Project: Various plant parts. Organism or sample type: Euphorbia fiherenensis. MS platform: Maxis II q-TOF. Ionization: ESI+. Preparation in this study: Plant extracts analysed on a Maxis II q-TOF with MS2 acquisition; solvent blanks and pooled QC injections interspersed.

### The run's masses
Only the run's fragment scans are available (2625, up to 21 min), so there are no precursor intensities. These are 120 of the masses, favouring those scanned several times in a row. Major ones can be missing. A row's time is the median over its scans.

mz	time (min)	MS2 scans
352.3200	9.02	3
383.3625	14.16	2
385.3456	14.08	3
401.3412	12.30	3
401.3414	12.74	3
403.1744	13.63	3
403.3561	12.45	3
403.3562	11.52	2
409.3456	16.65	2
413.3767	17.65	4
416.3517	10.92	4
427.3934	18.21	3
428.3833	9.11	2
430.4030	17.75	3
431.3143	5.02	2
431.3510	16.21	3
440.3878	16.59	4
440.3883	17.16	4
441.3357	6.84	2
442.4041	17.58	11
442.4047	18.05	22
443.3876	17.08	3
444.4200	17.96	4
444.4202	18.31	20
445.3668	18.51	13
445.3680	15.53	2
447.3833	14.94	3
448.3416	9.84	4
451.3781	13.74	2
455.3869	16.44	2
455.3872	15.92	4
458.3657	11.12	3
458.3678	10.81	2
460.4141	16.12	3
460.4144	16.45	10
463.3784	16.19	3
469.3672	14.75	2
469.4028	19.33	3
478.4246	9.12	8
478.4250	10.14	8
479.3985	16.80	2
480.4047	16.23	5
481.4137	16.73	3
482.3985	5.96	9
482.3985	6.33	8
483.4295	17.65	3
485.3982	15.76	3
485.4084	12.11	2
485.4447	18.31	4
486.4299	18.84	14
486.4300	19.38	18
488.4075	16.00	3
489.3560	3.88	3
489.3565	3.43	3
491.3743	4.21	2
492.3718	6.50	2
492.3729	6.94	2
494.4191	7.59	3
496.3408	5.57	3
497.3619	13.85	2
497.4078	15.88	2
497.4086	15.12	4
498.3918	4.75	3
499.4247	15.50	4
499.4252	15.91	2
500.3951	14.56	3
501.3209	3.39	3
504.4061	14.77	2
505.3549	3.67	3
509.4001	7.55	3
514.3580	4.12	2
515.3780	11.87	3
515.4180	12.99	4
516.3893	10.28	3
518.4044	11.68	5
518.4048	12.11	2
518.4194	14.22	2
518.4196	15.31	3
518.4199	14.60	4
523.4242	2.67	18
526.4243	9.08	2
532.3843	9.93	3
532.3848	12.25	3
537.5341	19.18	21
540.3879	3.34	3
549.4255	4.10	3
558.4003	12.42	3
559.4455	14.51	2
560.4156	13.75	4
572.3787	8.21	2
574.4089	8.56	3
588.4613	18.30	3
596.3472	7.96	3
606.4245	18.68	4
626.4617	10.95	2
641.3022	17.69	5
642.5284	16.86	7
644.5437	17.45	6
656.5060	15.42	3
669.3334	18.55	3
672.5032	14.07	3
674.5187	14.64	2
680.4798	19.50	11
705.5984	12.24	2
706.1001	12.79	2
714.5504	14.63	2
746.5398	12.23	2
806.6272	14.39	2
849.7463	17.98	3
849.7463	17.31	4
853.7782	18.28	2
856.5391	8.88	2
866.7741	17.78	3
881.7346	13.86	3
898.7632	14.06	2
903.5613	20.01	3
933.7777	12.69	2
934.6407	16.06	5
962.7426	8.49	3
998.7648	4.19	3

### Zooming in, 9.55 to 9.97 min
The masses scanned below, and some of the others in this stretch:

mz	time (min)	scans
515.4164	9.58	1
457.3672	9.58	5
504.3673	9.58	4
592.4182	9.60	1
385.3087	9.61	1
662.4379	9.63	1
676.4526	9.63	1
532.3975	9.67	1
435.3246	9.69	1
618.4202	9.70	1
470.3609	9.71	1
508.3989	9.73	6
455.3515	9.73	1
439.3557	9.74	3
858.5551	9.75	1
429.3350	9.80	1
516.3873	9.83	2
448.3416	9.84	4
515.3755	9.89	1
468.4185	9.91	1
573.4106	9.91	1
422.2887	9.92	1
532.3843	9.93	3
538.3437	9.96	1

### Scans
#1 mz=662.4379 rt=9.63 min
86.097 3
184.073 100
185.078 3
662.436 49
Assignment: Probably PS O-28:2, C34H64NO9P, as [M+H]+. Estimated probability 0.74.

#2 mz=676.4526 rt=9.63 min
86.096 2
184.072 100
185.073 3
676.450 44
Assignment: Likely formula C35H66NO9P ([M+H]+, ion C35H67NO9P+). Estimated probability 0.86. Likely class: Glycerophospholipids.

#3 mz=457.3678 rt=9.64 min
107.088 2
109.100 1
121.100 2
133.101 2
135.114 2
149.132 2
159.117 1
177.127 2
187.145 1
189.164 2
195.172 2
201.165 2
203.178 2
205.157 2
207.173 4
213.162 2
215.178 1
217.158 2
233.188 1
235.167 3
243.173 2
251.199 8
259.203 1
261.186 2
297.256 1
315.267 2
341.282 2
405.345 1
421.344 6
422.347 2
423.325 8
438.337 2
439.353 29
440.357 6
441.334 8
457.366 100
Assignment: Neutral losses: H2O to 439.353, 2 H2O to 421.344. Assigned ions: 441.334 C29H45O3+, 439.353 C30H47O2+, 251.199 C16H27O2+. Likely formula C30H48O3 ([M+H]+, ion C30H49O3+). Estimated probability 0.83.

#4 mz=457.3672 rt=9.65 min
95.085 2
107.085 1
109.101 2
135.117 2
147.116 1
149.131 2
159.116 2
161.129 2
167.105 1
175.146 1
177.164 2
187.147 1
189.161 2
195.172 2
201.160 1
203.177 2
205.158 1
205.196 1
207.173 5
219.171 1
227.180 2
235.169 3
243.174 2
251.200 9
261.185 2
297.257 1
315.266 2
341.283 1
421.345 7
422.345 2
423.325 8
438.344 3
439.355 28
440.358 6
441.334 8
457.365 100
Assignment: Neutral losses: H2O to 439.355, 2 H2O to 421.345. Assigned ions: 441.334 C29H45O3+, 439.355 C30H47O2+, 423.325 C29H43O2+, 251.200 C16H27O2+. Likely formula C30H48O3 ([M+H]+, ion C30H49O3+). Estimated probability 0.84.

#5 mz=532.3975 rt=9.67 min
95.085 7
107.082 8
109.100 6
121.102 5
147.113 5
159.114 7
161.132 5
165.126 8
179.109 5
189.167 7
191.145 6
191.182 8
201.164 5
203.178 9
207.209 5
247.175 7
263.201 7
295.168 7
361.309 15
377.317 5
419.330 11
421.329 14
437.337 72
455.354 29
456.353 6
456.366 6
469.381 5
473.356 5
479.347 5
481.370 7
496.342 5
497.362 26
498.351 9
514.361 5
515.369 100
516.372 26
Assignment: Neutral losses: NH3 to 515.369, H2O + NH3 to 497.362. Fragments: 515.369 C32H51O5+, 437.337 C30H45O2+. Ion formula probably C32H54NO5+. Estimated probability 0.79.

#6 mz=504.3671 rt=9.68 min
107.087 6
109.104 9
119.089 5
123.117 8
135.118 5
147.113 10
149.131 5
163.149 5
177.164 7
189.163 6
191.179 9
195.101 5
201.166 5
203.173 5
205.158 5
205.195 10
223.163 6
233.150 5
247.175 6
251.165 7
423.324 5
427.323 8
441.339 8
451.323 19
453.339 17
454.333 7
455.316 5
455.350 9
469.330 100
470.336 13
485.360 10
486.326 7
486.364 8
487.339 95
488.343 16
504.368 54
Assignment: Assigned ions: 487.339 C30H47O5+, 469.330 C30H45O4+, 451.323 C30H43O3+, 205.195 C15H25+. Likely formula C30H46O5 ([M+NH4]+, ion C30H50NO5+). Estimated probability 0.93.

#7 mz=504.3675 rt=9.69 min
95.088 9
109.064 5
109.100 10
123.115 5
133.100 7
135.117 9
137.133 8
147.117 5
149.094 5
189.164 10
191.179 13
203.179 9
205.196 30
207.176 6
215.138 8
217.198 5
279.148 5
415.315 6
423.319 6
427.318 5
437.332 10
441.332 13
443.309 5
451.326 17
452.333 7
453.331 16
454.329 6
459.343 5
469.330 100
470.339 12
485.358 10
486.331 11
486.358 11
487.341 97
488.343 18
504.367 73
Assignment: Neutral losses: NH3 to 487.341, H2O to 486.358, H2O + NH3 to 469.330. Assigned product ions: 487.341 C30H47O5+, 486.358 C30H48NO4+, 469.330 C30H45O4+, 441.332 C29H45O3+, 205.196 C15H25+, 109.100 C8H13+. Likely formula C30H46O5 ([M+NH4]+, ion C30H50NO5+). Estimated probability 0.90.

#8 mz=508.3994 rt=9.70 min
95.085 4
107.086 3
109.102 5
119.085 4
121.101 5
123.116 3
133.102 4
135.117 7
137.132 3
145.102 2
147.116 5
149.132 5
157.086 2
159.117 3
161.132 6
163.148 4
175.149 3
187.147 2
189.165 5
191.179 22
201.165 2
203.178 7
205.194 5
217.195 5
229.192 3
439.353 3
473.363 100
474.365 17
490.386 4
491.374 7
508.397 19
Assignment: Likely formula C30H50O5 ([M+NH4]+, ion C30H54NO5+). Estimated probability 0.98.

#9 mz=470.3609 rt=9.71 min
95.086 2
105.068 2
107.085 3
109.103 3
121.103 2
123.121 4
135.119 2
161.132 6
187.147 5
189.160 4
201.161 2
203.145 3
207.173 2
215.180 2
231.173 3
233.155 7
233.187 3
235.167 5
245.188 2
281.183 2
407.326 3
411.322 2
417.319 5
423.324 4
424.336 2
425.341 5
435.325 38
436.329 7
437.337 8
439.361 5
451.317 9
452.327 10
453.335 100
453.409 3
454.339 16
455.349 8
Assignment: Likely formula C30H44O3 ([M+NH4]+, ion C30H48NO3+). Estimated probability 0.95.

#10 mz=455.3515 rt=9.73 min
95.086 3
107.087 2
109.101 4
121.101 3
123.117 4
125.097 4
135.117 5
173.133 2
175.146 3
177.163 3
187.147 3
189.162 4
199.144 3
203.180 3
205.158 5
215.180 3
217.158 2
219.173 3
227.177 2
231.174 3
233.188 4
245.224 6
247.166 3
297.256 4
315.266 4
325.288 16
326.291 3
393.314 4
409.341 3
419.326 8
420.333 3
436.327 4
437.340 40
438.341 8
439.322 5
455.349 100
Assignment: Neutral losses: H2O to 437.340, 2 H2O to 419.326. Likely formula C30H46O3 ([M+H]+, ion C30H47O3+). Estimated probability 0.77.

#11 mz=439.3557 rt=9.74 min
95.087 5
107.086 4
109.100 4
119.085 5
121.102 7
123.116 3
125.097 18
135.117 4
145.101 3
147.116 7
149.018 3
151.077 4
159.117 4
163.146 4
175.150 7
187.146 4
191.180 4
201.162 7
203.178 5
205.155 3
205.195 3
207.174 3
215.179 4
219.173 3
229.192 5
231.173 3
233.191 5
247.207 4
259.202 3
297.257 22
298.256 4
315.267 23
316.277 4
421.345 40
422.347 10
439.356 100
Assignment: Neutral losses: H2O to 421.345. Likely formula C30H46O2 ([M+H]+, ion C30H47O2+). Estimated probability 0.80.

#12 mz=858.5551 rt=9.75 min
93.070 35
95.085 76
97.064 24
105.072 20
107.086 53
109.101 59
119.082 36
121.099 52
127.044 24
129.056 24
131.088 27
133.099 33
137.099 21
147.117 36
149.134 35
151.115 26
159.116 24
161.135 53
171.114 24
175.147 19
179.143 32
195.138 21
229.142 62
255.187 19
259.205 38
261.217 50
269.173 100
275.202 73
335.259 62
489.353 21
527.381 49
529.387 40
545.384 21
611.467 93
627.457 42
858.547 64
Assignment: By mass alone: 107.086 C8H11+.

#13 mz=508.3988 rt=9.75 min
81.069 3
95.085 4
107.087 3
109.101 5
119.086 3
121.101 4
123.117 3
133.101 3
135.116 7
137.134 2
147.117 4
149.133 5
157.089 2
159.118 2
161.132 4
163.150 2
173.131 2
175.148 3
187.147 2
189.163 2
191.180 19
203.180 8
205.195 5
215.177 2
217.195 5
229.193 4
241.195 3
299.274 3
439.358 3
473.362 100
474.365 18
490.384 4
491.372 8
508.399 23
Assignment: Likely formula C30H50O5 ([M+NH4]+, ion C30H54NO5+). Estimated probability 0.98.

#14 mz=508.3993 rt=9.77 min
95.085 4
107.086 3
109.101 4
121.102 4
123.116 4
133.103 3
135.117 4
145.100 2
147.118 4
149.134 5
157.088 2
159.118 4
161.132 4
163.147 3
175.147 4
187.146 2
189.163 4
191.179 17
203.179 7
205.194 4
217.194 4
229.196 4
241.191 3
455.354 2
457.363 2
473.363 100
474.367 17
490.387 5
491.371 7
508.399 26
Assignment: Assigned ions: 491.371 C30H51O5+, 473.363 C30H49O4+. Likely formula C30H50O5 ([M+NH4]+, ion C30H54NO5+). Estimated probability 0.98.

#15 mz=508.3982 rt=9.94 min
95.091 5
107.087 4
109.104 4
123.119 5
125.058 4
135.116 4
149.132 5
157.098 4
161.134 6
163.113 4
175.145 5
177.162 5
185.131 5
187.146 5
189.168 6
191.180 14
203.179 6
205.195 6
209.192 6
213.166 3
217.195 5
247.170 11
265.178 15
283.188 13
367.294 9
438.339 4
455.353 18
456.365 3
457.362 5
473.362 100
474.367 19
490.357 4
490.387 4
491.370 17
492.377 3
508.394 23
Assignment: The ion is C30H54NO5+. Estimated probability 0.90.

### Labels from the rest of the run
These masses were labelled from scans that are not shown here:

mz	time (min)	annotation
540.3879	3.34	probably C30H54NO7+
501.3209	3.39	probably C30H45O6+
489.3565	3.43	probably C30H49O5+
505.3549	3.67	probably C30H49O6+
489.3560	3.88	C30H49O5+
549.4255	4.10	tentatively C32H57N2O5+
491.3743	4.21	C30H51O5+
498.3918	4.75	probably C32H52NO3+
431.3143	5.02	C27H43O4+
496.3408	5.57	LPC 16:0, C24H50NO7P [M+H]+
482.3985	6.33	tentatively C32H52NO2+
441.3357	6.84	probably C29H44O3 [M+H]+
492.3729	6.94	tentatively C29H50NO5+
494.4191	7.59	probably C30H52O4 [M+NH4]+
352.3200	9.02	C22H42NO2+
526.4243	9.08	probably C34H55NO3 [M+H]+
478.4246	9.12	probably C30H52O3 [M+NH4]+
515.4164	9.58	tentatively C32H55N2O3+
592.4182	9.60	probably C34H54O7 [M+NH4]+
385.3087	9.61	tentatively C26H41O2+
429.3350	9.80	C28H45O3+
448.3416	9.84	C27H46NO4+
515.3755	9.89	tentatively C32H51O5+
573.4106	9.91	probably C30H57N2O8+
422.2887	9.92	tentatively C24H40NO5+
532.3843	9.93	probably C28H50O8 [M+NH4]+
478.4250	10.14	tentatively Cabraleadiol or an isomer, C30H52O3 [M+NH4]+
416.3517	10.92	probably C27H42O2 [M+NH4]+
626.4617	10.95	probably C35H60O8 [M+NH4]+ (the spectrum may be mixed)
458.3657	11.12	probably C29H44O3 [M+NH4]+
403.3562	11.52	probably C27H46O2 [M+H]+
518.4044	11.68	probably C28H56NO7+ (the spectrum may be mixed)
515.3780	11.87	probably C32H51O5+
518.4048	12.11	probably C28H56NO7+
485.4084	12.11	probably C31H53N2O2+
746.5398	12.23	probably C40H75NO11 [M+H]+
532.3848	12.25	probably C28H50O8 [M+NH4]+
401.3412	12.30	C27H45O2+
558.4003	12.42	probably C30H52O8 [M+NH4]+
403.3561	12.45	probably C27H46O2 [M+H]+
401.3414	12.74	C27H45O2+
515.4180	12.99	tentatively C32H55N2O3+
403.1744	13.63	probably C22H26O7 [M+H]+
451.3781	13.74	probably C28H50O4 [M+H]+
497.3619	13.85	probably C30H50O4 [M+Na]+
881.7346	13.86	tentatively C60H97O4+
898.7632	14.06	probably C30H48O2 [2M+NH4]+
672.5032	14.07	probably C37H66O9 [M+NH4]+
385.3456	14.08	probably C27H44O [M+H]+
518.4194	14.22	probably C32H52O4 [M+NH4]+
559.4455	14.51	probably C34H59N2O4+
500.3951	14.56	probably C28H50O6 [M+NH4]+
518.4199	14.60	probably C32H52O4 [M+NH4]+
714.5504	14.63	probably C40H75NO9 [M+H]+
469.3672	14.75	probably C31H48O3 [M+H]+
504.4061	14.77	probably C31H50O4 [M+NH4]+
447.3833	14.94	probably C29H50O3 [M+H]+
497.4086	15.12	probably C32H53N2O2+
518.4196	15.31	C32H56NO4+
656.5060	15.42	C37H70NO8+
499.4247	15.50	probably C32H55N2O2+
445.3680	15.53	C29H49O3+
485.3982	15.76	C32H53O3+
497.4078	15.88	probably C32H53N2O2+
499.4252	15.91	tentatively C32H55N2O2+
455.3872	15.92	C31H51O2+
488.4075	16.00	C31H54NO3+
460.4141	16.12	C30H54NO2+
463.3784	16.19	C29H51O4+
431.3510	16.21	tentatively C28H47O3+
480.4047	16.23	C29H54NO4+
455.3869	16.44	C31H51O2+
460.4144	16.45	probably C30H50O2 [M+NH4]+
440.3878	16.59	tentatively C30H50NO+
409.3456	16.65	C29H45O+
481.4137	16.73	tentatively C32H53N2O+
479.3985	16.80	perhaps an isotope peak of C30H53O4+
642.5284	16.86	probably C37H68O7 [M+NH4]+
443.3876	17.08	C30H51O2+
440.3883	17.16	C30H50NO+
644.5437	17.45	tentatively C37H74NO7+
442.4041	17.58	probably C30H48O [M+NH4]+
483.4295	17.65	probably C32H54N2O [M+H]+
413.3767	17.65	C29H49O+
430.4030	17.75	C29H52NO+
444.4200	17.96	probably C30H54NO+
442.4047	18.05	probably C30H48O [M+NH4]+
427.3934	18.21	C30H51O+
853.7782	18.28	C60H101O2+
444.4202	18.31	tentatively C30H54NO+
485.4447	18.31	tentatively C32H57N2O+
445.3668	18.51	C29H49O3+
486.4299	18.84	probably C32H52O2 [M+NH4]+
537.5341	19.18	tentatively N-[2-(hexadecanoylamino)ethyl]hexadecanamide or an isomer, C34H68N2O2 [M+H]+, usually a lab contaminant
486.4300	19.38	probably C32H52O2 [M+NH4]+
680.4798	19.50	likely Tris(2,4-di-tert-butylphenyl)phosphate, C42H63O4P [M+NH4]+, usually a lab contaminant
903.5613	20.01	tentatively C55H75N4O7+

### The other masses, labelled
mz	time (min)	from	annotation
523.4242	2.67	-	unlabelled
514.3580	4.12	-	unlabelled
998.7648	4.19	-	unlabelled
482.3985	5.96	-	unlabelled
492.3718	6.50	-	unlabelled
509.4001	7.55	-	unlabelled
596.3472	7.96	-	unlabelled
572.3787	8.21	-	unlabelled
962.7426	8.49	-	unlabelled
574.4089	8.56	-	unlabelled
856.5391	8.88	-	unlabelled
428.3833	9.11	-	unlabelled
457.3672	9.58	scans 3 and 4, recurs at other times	probably C30H48O3 [M+H]+ (perhaps background, or a peak's tail)
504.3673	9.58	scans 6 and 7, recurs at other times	probably C30H46O5 [M+NH4]+ (perhaps background, or a peak's tail)
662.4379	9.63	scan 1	likely PS O-28:2, C34H64NO9P [M+H]+
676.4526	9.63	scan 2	probably C35H66NO9P [M+H]+
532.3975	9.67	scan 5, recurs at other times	tentatively C32H54NO5+ (perhaps background, or a peak's tail)
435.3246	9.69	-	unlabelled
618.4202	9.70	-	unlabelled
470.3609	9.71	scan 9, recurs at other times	probably C30H44O3 [M+NH4]+ (perhaps background, or a peak's tail)
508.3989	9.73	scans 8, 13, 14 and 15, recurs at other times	probably C30H50O5 [M+NH4]+ (perhaps background, or a peak's tail)
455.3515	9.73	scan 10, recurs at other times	probably C30H46O3 [M+H]+ (perhaps background, or a peak's tail)
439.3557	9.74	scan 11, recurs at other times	probably C30H46O2 [M+H]+ (perhaps background, or a peak's tail)
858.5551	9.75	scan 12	unlabelled
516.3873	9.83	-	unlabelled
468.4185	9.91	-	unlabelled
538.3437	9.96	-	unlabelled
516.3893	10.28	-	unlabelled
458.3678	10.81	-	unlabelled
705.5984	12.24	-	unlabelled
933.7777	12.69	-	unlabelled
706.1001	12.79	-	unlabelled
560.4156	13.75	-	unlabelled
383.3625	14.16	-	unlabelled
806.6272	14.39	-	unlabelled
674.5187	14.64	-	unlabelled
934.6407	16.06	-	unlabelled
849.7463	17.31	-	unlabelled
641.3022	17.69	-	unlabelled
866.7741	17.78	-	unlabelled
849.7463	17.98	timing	probably [2M+H]+ of the molecule that gives 442.4047 (C30H48O)
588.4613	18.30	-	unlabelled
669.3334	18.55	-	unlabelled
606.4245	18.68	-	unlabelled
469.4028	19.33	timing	probably [M+H]+ of the molecule that gives 486.4300 (C32H52O2)

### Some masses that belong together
- At 18.05 min, 2 masses probably come from one molecule, C30H48O: 442.4047 [M+NH4]+ and 849.7463 [2M+H]+.
- At 19.38 min, 2 masses probably come from one molecule, C32H52O2: 486.4300 [M+NH4]+ and 469.4028 [M+H]+.